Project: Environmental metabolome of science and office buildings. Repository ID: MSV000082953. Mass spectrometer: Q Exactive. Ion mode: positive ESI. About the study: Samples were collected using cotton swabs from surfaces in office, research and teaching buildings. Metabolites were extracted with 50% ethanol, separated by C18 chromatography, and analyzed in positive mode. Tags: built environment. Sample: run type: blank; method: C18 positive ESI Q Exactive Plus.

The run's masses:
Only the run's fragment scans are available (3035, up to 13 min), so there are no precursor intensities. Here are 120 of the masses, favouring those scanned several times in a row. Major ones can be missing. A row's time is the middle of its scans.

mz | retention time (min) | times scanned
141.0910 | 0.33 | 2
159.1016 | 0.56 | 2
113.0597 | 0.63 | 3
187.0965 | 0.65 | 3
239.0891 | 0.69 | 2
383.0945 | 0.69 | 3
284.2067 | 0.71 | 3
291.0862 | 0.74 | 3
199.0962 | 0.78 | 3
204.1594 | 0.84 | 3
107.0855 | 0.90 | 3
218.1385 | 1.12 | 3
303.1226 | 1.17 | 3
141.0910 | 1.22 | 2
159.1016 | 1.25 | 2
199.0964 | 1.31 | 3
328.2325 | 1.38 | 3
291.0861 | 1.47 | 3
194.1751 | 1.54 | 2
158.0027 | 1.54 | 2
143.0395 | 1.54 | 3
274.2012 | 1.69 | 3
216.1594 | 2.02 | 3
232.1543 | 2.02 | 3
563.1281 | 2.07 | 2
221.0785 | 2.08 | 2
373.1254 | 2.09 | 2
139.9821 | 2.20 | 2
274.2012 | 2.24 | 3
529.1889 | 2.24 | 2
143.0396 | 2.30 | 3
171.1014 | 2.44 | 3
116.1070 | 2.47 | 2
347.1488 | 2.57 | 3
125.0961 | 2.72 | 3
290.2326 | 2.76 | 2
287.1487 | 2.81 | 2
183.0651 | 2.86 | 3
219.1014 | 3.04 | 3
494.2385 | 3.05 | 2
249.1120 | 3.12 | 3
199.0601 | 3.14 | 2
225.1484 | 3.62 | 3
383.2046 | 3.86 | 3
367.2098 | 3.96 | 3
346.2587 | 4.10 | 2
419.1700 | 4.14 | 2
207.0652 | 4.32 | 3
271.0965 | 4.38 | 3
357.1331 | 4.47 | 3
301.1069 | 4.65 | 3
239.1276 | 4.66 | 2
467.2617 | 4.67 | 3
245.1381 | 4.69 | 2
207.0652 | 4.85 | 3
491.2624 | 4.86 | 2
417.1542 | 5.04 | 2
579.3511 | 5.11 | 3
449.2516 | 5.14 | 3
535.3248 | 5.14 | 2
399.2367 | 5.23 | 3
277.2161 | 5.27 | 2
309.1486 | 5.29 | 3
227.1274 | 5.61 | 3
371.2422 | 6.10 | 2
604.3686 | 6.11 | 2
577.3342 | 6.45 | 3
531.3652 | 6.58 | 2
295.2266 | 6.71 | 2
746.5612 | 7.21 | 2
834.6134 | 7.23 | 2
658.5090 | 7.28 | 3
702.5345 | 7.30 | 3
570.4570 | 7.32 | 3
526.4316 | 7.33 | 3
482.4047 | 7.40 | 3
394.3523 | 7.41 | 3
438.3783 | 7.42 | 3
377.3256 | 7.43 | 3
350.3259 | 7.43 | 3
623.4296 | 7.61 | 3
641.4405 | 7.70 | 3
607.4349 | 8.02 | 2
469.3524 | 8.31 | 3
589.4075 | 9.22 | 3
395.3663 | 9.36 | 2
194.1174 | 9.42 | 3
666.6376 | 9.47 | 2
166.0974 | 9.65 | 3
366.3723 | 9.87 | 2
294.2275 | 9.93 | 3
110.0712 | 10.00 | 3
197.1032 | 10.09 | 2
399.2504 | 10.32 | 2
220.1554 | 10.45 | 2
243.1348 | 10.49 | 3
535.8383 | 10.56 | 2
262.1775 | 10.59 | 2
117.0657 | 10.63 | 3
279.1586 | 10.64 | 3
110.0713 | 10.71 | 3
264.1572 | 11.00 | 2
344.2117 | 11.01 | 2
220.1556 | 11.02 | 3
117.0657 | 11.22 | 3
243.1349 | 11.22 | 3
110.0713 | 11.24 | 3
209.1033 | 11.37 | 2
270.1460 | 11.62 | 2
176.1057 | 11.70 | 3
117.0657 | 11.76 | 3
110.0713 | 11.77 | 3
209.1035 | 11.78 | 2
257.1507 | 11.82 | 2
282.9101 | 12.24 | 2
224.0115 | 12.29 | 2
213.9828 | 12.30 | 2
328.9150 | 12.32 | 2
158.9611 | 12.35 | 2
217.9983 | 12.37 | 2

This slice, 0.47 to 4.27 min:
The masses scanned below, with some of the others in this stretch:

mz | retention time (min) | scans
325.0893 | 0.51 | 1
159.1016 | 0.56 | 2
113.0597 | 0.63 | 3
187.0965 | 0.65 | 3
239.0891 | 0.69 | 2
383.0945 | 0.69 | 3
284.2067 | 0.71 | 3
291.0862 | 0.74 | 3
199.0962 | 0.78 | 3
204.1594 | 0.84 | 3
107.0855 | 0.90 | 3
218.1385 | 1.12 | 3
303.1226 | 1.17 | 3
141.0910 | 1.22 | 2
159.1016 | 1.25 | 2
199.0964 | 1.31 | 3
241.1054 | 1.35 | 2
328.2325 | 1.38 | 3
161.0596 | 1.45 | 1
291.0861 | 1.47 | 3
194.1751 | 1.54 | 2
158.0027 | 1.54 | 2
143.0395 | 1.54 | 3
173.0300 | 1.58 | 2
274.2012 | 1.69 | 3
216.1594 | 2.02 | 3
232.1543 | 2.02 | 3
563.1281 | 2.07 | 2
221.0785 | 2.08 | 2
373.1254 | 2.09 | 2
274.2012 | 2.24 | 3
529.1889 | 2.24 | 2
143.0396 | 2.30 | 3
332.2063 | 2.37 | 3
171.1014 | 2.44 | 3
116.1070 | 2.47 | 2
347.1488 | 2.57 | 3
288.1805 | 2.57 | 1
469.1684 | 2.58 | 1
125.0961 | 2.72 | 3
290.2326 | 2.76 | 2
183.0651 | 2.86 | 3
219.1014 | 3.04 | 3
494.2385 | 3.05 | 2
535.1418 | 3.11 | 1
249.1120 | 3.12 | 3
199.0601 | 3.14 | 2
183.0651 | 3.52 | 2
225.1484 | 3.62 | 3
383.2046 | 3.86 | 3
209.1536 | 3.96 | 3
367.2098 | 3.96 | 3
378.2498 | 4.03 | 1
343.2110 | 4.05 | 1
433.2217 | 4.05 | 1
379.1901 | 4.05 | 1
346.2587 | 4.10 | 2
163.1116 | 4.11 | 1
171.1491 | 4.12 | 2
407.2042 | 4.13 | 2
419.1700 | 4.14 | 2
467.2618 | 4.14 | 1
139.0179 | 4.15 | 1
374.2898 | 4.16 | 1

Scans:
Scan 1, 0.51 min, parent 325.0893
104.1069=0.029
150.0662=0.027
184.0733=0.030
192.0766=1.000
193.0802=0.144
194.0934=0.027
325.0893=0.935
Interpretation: Ion C13H18NaO8+, likely [M+Na]+ of C13H18O8; structure open. Confidence 0.93. Class: Organooxygen compounds. Another ion of the same compound would help confirm this.

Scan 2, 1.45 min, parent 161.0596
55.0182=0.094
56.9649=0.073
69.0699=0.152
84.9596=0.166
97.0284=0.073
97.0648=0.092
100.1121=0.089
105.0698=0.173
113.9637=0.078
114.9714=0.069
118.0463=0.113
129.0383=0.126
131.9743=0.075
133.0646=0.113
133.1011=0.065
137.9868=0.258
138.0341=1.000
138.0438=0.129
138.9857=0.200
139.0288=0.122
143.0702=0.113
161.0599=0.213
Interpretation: Tentative composition C10H9O2+. Much of the strong signal is not assigned to this ion.

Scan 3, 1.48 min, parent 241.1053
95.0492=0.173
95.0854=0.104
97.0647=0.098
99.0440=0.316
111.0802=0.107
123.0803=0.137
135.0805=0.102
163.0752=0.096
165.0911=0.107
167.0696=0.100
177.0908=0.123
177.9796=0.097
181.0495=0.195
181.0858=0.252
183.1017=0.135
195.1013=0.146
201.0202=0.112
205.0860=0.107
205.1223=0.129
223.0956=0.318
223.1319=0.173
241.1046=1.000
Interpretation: Mass differences fit H2O to 223.0956. Fragments with one fitting formula: 165.0911 C10H13O2+, 135.0805 C9H11O+, 123.0803 C8H11O+, 111.0802 C7H11O+, 99.0440 C5H7O2+, 97.0647 C6H9O+, 95.0854 C7H11+, 95.0492 C6H7O+. Formula: undetermined. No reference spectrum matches.

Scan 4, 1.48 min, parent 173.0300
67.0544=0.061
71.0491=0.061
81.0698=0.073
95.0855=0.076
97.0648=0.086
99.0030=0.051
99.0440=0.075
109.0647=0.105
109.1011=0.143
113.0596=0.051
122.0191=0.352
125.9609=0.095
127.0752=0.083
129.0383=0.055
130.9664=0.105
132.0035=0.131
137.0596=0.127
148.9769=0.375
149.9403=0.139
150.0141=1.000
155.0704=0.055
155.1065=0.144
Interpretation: Fragments with one fitting formula: 99.0440 C5H7O2+. Formula: undetermined. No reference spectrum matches.

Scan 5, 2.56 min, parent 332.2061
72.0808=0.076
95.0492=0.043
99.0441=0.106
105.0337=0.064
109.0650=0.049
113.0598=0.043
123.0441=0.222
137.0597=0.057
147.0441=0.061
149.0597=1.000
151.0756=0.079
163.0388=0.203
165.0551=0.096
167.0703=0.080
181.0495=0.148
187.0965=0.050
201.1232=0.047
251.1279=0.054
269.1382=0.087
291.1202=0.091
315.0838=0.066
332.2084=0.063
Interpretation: Tentative composition C16H30NO6+. This scan alone may not settle the call. Confidence 0.74.
Fragment ions:
- 332.2084 C16H30NO6+ precursor
- 269.1382 C14H21O5+
- 251.1279 C14H19O4+
- 187.0965 C9H15O4+ (loss of C7H15NO2)
- 181.0495 C9H9O4+
- 167.0703 C9H11O3+
- 165.0551 C9H9O3+
- 163.0388 C9H7O3+
- 151.0756 C9H11O2+
- 149.0597 C9H9O2+
- 147.0441 C9H7O2+
- 137.0597 C8H9O2+
- 123.0441 C7H7O2+
- 113.0598 C6H9O2+
- 109.0650 C7H9O+
- 105.0337 C7H5O+
- 99.0441 C5H7O2+
- 95.0492 C6H7O+
- 72.0808 C4H10N+

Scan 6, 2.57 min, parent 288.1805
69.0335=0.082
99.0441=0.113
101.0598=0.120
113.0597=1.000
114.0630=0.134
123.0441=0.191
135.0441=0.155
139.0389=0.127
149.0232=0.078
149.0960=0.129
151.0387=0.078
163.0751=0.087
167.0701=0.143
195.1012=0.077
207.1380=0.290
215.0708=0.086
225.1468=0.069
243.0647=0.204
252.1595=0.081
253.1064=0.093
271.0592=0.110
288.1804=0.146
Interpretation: Tentative composition C14H26NO5+. This scan alone may not settle the call. Confidence 0.81.
Fragment ions:
- 288.1804 C14H26NO5+ precursor
- 252.1595 C14H22NO3+ (loss of 2 H2O)
- 207.1380 C13H19O2+
- 195.1012 C11H15O3+
- 151.0387 C8H7O3+
- 149.0960 C10H13O+
- 149.0232 C8H5O3+
- 139.0389 C7H7O3+
- 135.0441 C8H7O2+
- 123.0441 C7H7O2+
- 113.0597 C6H9O2+ (loss of C8H17NO3)
- 101.0598 C5H9O2+ (loss of C9H17NO3)
- 99.0441 C5H7O2+ (loss of C9H19NO3)
- 69.0335 C4H5O+

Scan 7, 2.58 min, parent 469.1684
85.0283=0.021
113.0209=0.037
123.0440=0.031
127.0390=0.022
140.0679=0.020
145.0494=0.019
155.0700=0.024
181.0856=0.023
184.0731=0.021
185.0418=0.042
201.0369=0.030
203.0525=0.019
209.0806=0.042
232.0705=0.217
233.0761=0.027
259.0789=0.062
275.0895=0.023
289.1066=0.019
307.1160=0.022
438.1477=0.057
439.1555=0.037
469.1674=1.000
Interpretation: [M+Na]+ of C20H30O11; a weak lead is COc1cc(C=CCO)cc(OC)c1OC(CO)COC1OC(CO)C(O)C(O)C1O or something close to it. Confidence 0.59.
Fragment ions:
- 469.1674 C20H30NaO11+ precursor
- 307.1160 C14H20NaO6+ (loss of C6H10O5)
- 275.0895 C13H16NaO5+ (loss of C7H14O6)
- 259.0789 C9H16NaO7+
- 232.0705 C11H13NaO4+•
- 209.0806 C11H13O4+
- 203.0525 C6H12NaO6+
- 201.0369 C6H10NaO6+
- 185.0418 C6H10NaO5+
- 181.0856 C10H13O3+
- 155.0700 C8H11O3+
- 145.0494 C6H9O4+
- 127.0390 C6H7O3+
- 123.0440 C7H7O2+
- 113.0209 C3H6NaO3+
- 85.0283 C4H5O2+

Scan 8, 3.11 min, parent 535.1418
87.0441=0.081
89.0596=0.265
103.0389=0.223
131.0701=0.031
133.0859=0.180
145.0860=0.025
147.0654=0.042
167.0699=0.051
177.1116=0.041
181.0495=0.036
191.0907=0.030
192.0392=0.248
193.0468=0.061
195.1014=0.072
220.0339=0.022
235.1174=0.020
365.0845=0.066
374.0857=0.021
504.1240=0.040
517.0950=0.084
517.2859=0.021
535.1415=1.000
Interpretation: Ion C23H28NaO13+, likely [M+Na]+ of C23H28O13; structure open. Confidence 0.96. Class: Tannins.
Fragment ions:
- 535.1415 C23H28NaO13+ precursor
- 504.1240 C22H25NaO12+•
- 365.0845 C15H18NaO9+ (loss of C8H10O4)
- 235.1174 C10H19O6+
- 195.1014 C11H15O3+
- 193.0468 C8H10NaO4+
- 192.0392 C8H9NaO4+•
- 191.0907 C8H15O5+
- 181.0495 C9H9O4+
- 177.1116 C8H17O4+
- 167.0699 C9H11O3+
- 147.0654 C6H11O4+
- 145.0860 C7H13O3+
- 133.0859 C6H13O3+
- 131.0701 C6H11O3+
- 103.0389 C4H7O3+
- 89.0596 C4H9O2+
- 87.0441 C4H7O2+
Ranked candidates for C23H28O13 [M+Na]+:
- COc1cc(OC2OC(COC(=O)c3cc(OC)c(O)c(OC)c3)C(O)C(O)C2O)cc(OC)c1O (in silico) (0.15)
- COc1cc(C(=O)OCC2OC(Oc3c(OC)cc(O)cc3OC)C(O)C(O)C2O)cc(OC)c1O (0.13)
- COc1cc(C(=O)OCC2OC(Oc3cc(O)c(OC)c(OC)c3)C(O)C(O)C2O)cc(OC)c1O (0.09)
- other (0.63)

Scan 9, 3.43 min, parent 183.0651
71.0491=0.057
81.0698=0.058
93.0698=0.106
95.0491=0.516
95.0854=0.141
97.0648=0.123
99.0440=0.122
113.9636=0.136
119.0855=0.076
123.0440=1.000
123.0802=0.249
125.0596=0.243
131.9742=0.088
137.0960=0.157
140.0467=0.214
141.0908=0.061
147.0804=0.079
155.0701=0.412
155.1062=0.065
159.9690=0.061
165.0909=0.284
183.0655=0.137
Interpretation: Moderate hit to Syringaldehyde, COc1cc(C=O)cc(OC)c1O; C9H10O4 as [M+H]+. The formula is firmer than the structure. Belongs to Benzenoids / Phenols.
Fragment ions:
- 183.0655 C9H11O4+ precursor
- 155.0701 C8H11O3+ (loss of CO)
- 140.0467 C7H8O3+•
- 123.0440 C7H7O2+ (loss of C2H4O2)
- 95.0491 C6H7O+ (loss of C3H4O3)

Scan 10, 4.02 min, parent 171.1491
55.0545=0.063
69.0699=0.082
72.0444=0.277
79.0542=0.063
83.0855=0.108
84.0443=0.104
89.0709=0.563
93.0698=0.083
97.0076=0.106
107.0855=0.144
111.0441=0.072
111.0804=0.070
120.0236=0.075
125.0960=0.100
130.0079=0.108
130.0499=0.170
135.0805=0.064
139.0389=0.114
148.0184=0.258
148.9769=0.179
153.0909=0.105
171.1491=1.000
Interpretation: [M+H]+ of C9H18N2O; a weak lead is 3-Cyclohexyl-1,1-dimethylurea, CN(C)C(=O)NC1CCCCC1 or something close to it. Confidence 0.55.
Fragment ions:
- 171.1491 C9H19N2O+ precursor
- 111.0804 C7H11O+ (loss of C2H8N2)
- 107.0855 C8H11+
- 93.0698 C7H9+
- 89.0709 C3H9N2O+ (loss of C6H10)
- 84.0443 C4H6NO+ (loss of C5H13N)
- 83.0855 C6H11+ (loss of C3H8N2O)
- 79.0542 C6H7+
- 72.0444 C3H6NO+ (loss of C6H13N)
- 69.0699 C5H9+ (loss of C4H10N2O)
- 55.0545 C4H7+ (loss of C5H12N2O)
Ranked candidates for C9H18N2O [M+H]+:
- 3-Cyclohexyl-1,1-dimethylurea, CN(C)C(=O)NC1CCCCC1 (0.47)
- other (0.53)

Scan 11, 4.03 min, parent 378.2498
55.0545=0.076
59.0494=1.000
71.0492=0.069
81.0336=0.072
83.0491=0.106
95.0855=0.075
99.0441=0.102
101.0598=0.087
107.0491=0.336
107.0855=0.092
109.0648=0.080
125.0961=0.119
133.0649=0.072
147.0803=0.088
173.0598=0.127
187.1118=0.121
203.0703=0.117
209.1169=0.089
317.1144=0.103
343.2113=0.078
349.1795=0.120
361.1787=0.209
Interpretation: Tentative composition C18H36NO7+. Confidence 0.57.
Fragment ions:
- 343.2113 C18H31O6+ (loss of H2O + NH3)
- 203.0703 C12H11O3+
- 187.1118 C13H15O+
- 173.0598 C11H9O2+
- 147.0803 C10H11O+
- 133.0649 C9H9O+
- 109.0648 C7H9O+
- 107.0855 C8H11+
- 107.0491 C7H7O+
- 101.0598 C5H9O2+
- 99.0441 C5H7O2+
- 95.0855 C7H11+
- 83.0491 C5H7O+
- 81.0336 C5H5O+
- 71.0492 C4H7O+
- 59.0494 C3H7O+
- 55.0545 C4H7+

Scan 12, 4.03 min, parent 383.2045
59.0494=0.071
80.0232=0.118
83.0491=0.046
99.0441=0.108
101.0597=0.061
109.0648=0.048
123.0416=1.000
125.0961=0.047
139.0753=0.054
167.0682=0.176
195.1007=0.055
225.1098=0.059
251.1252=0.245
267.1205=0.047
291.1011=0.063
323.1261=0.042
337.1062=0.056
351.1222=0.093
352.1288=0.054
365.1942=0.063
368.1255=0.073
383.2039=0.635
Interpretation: Tentative composition C18H32NaO7+. Another ion of the same compound would help confirm this. Confidence 0.65.
Fragment ions:
- 383.2039 C18H32NaO7+ precursor
- 365.1942 C18H30NaO6+ (loss of H2O)
- 267.1205 C12H20NaO5+ (loss of C6H12O2)
- 251.1252 C12H20NaO4+ (loss of C6H12O3)
- 225.1098 C10H18NaO4+ (loss of C8H14O3)
- 195.1007 C11H15O3+
- 167.0682 C7H12NaO3+
- 139.0753 C8H11O2+
- 123.0416 C5H8NaO2+
- 109.0648 C7H9O+
- 101.0597 C5H9O2+
- 99.0441 C5H7O2+
- 83.0491 C5H7O+
- 59.0494 C3H7O+

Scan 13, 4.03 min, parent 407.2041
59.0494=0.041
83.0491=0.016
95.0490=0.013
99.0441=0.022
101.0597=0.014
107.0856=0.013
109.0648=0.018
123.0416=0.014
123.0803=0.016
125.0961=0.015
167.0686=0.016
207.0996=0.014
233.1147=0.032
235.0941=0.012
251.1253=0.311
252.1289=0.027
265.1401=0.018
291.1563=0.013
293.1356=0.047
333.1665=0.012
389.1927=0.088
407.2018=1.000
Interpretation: Tentative composition C20H32NaO7+. This scan alone may not settle the call. Confidence 0.79.
Fragment ions:
- 407.2018 C20H32NaO7+ precursor
- 389.1927 C20H30NaO6+ (loss of H2O)
- 293.1356 C14H22NaO5+ (loss of C6H10O2)
- 291.1563 C15H24NaO4+ (loss of C5H8O3)
- 265.1401 C13H22NaO4+ (loss of C7H10O3)
- 251.1253 C12H20NaO4+ (loss of C8H12O3)
- 233.1147 C12H18NaO3+ (loss of C8H14O4)
- 207.0996 C10H16NaO3+
- 167.0686 C7H12NaO3+
- 123.0803 C8H11O+
- 123.0416 C5H8NaO2+
- 109.0648 C7H9O+
- 107.0856 C8H11+
- 101.0597 C5H9O2+
- 99.0441 C5H7O2+
- 95.0490 C6H7O+
- 83.0491 C5H7O+
- 59.0494 C3H7O+

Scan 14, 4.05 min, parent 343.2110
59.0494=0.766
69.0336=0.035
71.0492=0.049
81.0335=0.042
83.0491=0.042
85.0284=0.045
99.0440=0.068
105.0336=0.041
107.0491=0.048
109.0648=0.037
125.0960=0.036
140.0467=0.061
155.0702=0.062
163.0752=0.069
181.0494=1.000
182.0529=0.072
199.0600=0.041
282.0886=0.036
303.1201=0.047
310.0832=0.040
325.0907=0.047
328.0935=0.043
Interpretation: Ion C18H31O6+, likely [M+H]+ of C18H30O6; structure open. This scan alone may not settle the call. Confidence 0.76.
Fragment ions:
- 199.0600 C9H11O5+ (loss of C9H20O)
- 181.0494 C9H9O4+
- 163.0752 C10H11O2+
- 155.0702 C8H11O3+ (loss of C10H20O3)
- 107.0491 C7H7O+
- 105.0336 C7H5O+
- 99.0440 C5H7O2+
- 85.0284 C4H5O2+
- 83.0491 C5H7O+
- 81.0335 C5H5O+
- 71.0492 C4H7O+
- 59.0494 C3H7O+

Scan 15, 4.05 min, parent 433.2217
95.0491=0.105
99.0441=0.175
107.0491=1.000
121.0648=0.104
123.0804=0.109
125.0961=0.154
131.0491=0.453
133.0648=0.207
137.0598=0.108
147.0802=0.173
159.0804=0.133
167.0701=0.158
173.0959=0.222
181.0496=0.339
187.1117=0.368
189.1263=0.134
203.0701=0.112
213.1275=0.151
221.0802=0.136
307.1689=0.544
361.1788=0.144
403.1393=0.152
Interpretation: Candidate ion formulas, none certain: C24H33O7+, score 0.87. The first would be C24H32O7 as [M+H]+. If C24H33O7+: peaks explained: 361.1788 C24H25O3+, 307.1689 C21H23O2+, 221.0802 C12H13O4+, 213.1275 C15H17O+, 203.0701 C12H11O3+, 189.1263 C13H17O+, 187.1117 C13H15O+, 181.0496 C9H9O4+, 173.0959 C12H13O+, 167.0701 C9H11O3+, 159.0804 C11H11O+, 147.0802 C10H11O+, 137.0598 C8H9O2+, 133.0648 C9H9O+, 131.0491 C9H7O+, 123.0804 C8H11O+, 121.0648 C8H9O+, 107.0491 C7H7O+, 99.0441 C5H7O2+, 95.0491 C6H7O+. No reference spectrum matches.

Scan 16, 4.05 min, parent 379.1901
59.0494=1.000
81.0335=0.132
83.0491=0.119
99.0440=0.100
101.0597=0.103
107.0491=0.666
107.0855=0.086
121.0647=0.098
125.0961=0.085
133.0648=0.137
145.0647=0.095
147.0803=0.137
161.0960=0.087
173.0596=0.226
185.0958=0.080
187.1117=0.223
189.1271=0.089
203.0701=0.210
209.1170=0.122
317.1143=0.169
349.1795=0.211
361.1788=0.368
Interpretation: Ion formula C24H27O4+; adduct and structure open. Confidence 0.99.
Fragment ions:
- 361.1788 C24H25O3+ (loss of H2O)
- 349.1795 C23H25O3+ (loss of CH2O)
- 209.1170 C12H17O3+ (loss of C12H10O)
- 203.0701 C12H11O3+ (loss of C12H16O)
- 189.1271 C13H17O+ (loss of C11H10O3)
- 187.1117 C13H15O+ (loss of C11H12O3)
- 185.0958 C13H13O+ (loss of C11H14O3)
- 173.0596 C11H9O2+
- 161.0960 C11H13O+
- 147.0803 C10H11O+
- 145.0647 C10H9O+
- 133.0648 C9H9O+
- 121.0647 C8H9O+
- 107.0855 C8H11+
- 107.0491 C7H7O+
- 101.0597 C5H9O2+
- 99.0440 C5H7O2+
- 83.0491 C5H7O+
- 81.0335 C5H5O+
- 59.0494 C3H7O+

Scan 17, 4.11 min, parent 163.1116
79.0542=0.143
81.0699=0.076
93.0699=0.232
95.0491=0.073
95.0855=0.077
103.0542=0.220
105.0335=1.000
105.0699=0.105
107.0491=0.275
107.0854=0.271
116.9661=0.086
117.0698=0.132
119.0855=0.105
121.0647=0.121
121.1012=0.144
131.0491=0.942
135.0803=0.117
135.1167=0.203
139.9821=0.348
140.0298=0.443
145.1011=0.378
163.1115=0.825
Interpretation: Ion formula C11H15O+; adduct and structure open. Confidence 1.00.
Fragment ions:
- 163.1115 C11H15O+ precursor
- 145.1011 C11H13+ (loss of H2O)
- 135.1167 C10H15+ (loss of CO)
- 135.0803 C9H11O+ (loss of C2H4)
- 121.0647 C8H9O+ (loss of C3H6)
- 119.0855 C9H11+ (loss of C2H4O)
- 117.0698 C9H9+ (loss of C2H6O)
- 107.0854 C8H11+ (loss of C3H4O)
- 107.0491 C7H7O+ (loss of C4H8)
- 105.0699 C8H9+ (loss of C3H6O)
- 105.0335 C7H5O+ (loss of C4H10)
- 103.0542 C8H7+ (loss of C3H8O)
- 95.0855 C7H11+ (loss of C4H4O)
- 95.0491 C6H7O+ (loss of C5H8)
- 93.0699 C7H9+ (loss of C4H6O)
- 81.0699 C6H9+ (loss of C5H6O)
- 79.0542 C6H7+ (loss of C5H8O)
Ranked candidates for C11H16O2 [M+H-H2O]+:
- Dihydroactinidiolide, CC1(C)CCCC2(C)OC(=O)C=C12 (0.04)
- 3-hydroxy-3,7-dimethyl-2,3a,4,7a-tetrahydro-1H-inden-5-one, CC1=CC(=O)CC2C1CCC2(C)O (0.04)
- CCC(O)C=CC=CC=CC(C)=O (in silico) (0.03)
- other (0.89)

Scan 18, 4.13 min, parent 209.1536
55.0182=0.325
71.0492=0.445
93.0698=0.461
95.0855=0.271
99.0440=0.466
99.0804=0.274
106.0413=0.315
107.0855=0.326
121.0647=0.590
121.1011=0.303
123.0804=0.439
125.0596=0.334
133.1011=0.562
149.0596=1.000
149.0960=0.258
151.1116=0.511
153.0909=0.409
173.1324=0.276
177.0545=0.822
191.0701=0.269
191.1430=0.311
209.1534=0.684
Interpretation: Ion C13H21O2+, likely [M+H]+ of C13H20O2; structure open. Confidence 0.92.
Fragment ions:
- 209.1534 C13H21O2+ precursor
- 191.1430 C13H19O+ (loss of H2O)
- 173.1324 C13H17+ (loss of 2 H2O)
- 153.0909 C9H13O2+ (loss of C4H8)
- 151.1116 C10H15O+ (loss of C3H6O)
- 149.0960 C10H13O+ (loss of C3H8O)
- 133.1011 C10H13+ (loss of C3H8O2)
- 125.0596 C7H9O2+ (loss of C6H12)
- 123.0804 C8H11O+ (loss of C5H10O)
- 121.0647 C8H9O+ (loss of C5H12O)
- 107.0855 C8H11+ (loss of C5H10O2)
- 106.0413 C7H6O+•
- 99.0804 C6H11O+ (loss of C7H10O)
- 99.0440 C5H7O2+ (loss of C8H14)
- 95.0855 C7H11+ (loss of C6H10O2)
- 93.0698 C7H9+ (loss of C6H12O2)
- 71.0492 C4H7O+ (loss of C9H14O)
- 55.0182 C3H3O+ (loss of C10H18O)

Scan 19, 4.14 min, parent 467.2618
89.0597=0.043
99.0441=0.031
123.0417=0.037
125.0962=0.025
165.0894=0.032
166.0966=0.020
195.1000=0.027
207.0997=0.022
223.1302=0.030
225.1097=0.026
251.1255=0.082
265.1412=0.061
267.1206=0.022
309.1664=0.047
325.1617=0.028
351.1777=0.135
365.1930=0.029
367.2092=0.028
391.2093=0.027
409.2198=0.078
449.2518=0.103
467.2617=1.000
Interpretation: Ion C23H40NaO8+, likely [M+Na]+ of C23H40O8; structure open. This scan alone may not settle the call. Confidence 0.74.
Fragment ions:
- 467.2617 C23H40NaO8+ precursor
- 449.2518 C23H38NaO7+ (loss of H2O)
- 409.2198 C20H34NaO7+ (loss of C3H6O)
- 391.2093 C20H32NaO6+ (loss of C3H8O2)
- 367.2092 C18H32NaO6+ (loss of C5H8O2)
- 365.1930 C18H30NaO6+ (loss of C5H10O2)
- 351.1777 C17H28NaO6+ (loss of C6H12O2)
- 325.1617 C15H26NaO6+ (loss of C8H14O2)
- 309.1664 C15H26NaO5+ (loss of C8H14O3)
- 267.1206 C12H20NaO5+
- 265.1412 C13H22NaO4+
- 251.1255 C12H20NaO4+
- 225.1097 C10H18NaO4+
- 223.1302 C11H20NaO3+
- 207.0997 C10H16NaO3+
- 195.1000 C9H16NaO3+
- 165.0894 C8H14NaO2+
- 123.0417 C5H8NaO2+
- 99.0441 C5H7O2+
- 89.0597 C4H9O2+

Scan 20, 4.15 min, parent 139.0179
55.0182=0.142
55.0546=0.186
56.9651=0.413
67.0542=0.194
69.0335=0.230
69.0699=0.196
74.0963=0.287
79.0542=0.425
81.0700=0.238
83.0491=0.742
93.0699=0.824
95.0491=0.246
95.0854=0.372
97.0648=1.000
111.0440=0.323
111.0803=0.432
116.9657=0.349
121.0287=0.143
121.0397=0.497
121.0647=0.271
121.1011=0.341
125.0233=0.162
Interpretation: Fragments with one fitting formula: 55.0546 C4H7+. Formula: undetermined. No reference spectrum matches.

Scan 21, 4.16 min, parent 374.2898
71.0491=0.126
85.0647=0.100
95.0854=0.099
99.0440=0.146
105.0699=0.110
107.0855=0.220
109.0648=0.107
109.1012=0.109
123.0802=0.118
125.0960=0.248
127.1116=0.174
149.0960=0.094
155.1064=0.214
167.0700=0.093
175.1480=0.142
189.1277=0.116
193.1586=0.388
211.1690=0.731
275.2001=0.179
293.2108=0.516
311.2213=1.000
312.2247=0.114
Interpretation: Ion formula C20H40NO5+; adduct and structure open. This scan alone may not settle the call. Confidence 0.91.
Fragment ions:
- 311.2213 C18H31O4+
- 293.2108 C18H29O3+
- 275.2001 C18H27O2+
- 211.1690 C13H23O2+ (loss of C7H17NO3)
- 193.1586 C13H21O+
- 189.1277 C13H17O+
- 175.1480 C13H19+
- 167.0700 C9H11O3+
- 155.1064 C9H15O2+
- 149.0960 C10H13O+
- 127.1116 C8H15O+
- 123.0802 C8H11O+
- 109.1012 C8H13+
- 109.0648 C7H9O+
- 107.0855 C8H11+
- 105.0699 C8H9+
- 99.0440 C5H7O2+
- 95.0854 C7H11+
- 85.0647 C5H9O+
- 71.0491 C4H7O+

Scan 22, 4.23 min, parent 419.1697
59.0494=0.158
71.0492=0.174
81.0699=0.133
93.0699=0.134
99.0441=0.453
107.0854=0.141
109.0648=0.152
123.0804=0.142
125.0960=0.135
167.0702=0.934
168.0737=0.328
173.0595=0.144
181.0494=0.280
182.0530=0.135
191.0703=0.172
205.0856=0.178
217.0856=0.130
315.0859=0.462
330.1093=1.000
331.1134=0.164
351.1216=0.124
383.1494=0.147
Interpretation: [M+H]+ of C22H26O8; best candidate, uncertain: syringaresinol, COc1cc(C2OCC3C(c4cc(OC)c(O)c(OC)c4)OCC23)cc(OC)c1O. Confidence 0.60.
Fragment ions:
- 383.1494 C22H23O6+ (loss of 2 H2O)
- 351.1216 C21H19O5+
- 330.1093 C18H18O6+•
- 315.0859 C17H15O6+ (loss of C5H12O2)
- 217.0856 C13H13O3+
- 205.0856 C12H13O3+
- 191.0703 C11H11O3+
- 181.0494 C9H9O4+
- 173.0595 C11H9O2+
- 167.0702 C9H11O3+
- 123.0804 C8H11O+
- 109.0648 C7H9O+
- 107.0854 C8H11+
- 99.0441 C5H7O2+
- 93.0699 C7H9+
- 81.0699 C6H9+
- 71.0492 C4H7O+
- 59.0494 C3H7O+
Ranked candidates for C22H26O8 [M+H]+:
- syringaresinol, COc1cc(C2OCC3C(c4cc(OC)c(O)c(OC)c4)OCC23)cc(OC)c1O (0.60)
- COc1cc(O)cc(OC)c1C1OCC2C(c3c(OC)cc(O)cc3OC)OCC12 (0.03)
- other (0.37)

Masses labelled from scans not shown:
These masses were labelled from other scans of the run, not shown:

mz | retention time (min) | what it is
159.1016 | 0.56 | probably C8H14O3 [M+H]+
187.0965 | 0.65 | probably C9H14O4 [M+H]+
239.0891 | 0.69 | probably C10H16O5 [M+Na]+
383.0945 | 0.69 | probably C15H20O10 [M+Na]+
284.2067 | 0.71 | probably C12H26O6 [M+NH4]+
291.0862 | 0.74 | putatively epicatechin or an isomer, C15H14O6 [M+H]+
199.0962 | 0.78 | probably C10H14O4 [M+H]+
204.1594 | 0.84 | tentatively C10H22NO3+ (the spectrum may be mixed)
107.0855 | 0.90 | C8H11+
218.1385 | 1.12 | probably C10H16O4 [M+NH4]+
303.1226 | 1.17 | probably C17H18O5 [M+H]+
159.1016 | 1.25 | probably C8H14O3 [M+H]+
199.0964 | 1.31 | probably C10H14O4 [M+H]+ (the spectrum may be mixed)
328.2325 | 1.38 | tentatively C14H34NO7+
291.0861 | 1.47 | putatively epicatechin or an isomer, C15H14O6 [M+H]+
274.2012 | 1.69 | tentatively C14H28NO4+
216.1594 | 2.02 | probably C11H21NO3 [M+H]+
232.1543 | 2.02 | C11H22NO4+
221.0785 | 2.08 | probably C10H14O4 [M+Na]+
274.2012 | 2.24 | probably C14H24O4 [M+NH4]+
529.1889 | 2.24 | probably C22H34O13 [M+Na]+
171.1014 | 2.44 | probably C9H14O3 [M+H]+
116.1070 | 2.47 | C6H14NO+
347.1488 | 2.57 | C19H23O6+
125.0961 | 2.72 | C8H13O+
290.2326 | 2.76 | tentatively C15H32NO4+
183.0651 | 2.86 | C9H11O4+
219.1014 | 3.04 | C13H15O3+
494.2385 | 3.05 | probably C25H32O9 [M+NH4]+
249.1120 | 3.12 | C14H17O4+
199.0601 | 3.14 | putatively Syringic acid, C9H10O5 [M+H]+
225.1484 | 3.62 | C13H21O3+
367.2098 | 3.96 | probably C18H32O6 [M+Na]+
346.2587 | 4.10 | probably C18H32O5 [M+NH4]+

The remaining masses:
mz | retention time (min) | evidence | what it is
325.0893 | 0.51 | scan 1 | probably C13H18O8 [M+Na]+
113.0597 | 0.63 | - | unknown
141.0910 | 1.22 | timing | probably [M+H-H2O]+ of the molecule that gives 159.1016 (C8H14O3)
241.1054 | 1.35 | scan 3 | unknown
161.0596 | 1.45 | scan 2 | tentatively C10H9O2+ (the spectrum may be mixed)
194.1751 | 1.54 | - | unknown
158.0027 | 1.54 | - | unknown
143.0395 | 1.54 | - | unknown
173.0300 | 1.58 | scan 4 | unknown
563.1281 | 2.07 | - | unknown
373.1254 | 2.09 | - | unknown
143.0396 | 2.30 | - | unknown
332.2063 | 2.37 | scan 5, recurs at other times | tentatively C16H30NO6+ (perhaps background, or a peak's tail)
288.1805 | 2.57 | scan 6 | tentatively C14H26NO5+
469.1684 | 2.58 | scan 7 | tentatively COc1cc(C=CCO)cc(OC)c1OC(CO)COC1OC(CO)C(O)C(O)C1O or an isomer, C20H30O11 [M+Na]+
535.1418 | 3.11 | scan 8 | probably C23H28O13 [M+Na]+
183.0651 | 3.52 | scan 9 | tentatively Syringaldehyde or an isomer, C9H10O4 [M+H]+
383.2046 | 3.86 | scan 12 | tentatively C18H32NaO7+
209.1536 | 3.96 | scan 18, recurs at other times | probably C13H20O2 [M+H]+ (perhaps background, or a peak's tail)
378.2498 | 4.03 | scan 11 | tentatively C18H36NO7+
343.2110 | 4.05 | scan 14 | probably C18H30O6 [M+H]+
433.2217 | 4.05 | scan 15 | unknown
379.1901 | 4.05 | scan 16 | C24H27O4+
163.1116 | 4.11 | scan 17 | C11H15O+
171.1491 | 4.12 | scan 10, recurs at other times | tentatively 3-Cyclohexyl-1,1-dimethylurea or an isomer, C9H18N2O [M+H]+ (perhaps background, or a peak's tail)
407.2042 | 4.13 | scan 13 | tentatively C20H32NaO7+
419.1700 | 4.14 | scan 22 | tentatively syringaresinol, C22H26O8 [M+H]+
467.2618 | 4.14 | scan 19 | probably C23H40O8 [M+Na]+
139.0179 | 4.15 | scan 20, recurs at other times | unknown (perhaps background, or a peak's tail)
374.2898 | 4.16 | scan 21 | probably C20H40NO5+

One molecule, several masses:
- At 1.25 min, 2 masses probably come from one molecule, C8H14O3: 159.1016 [M+H]+ and 141.0910 [M+H-H2O]+.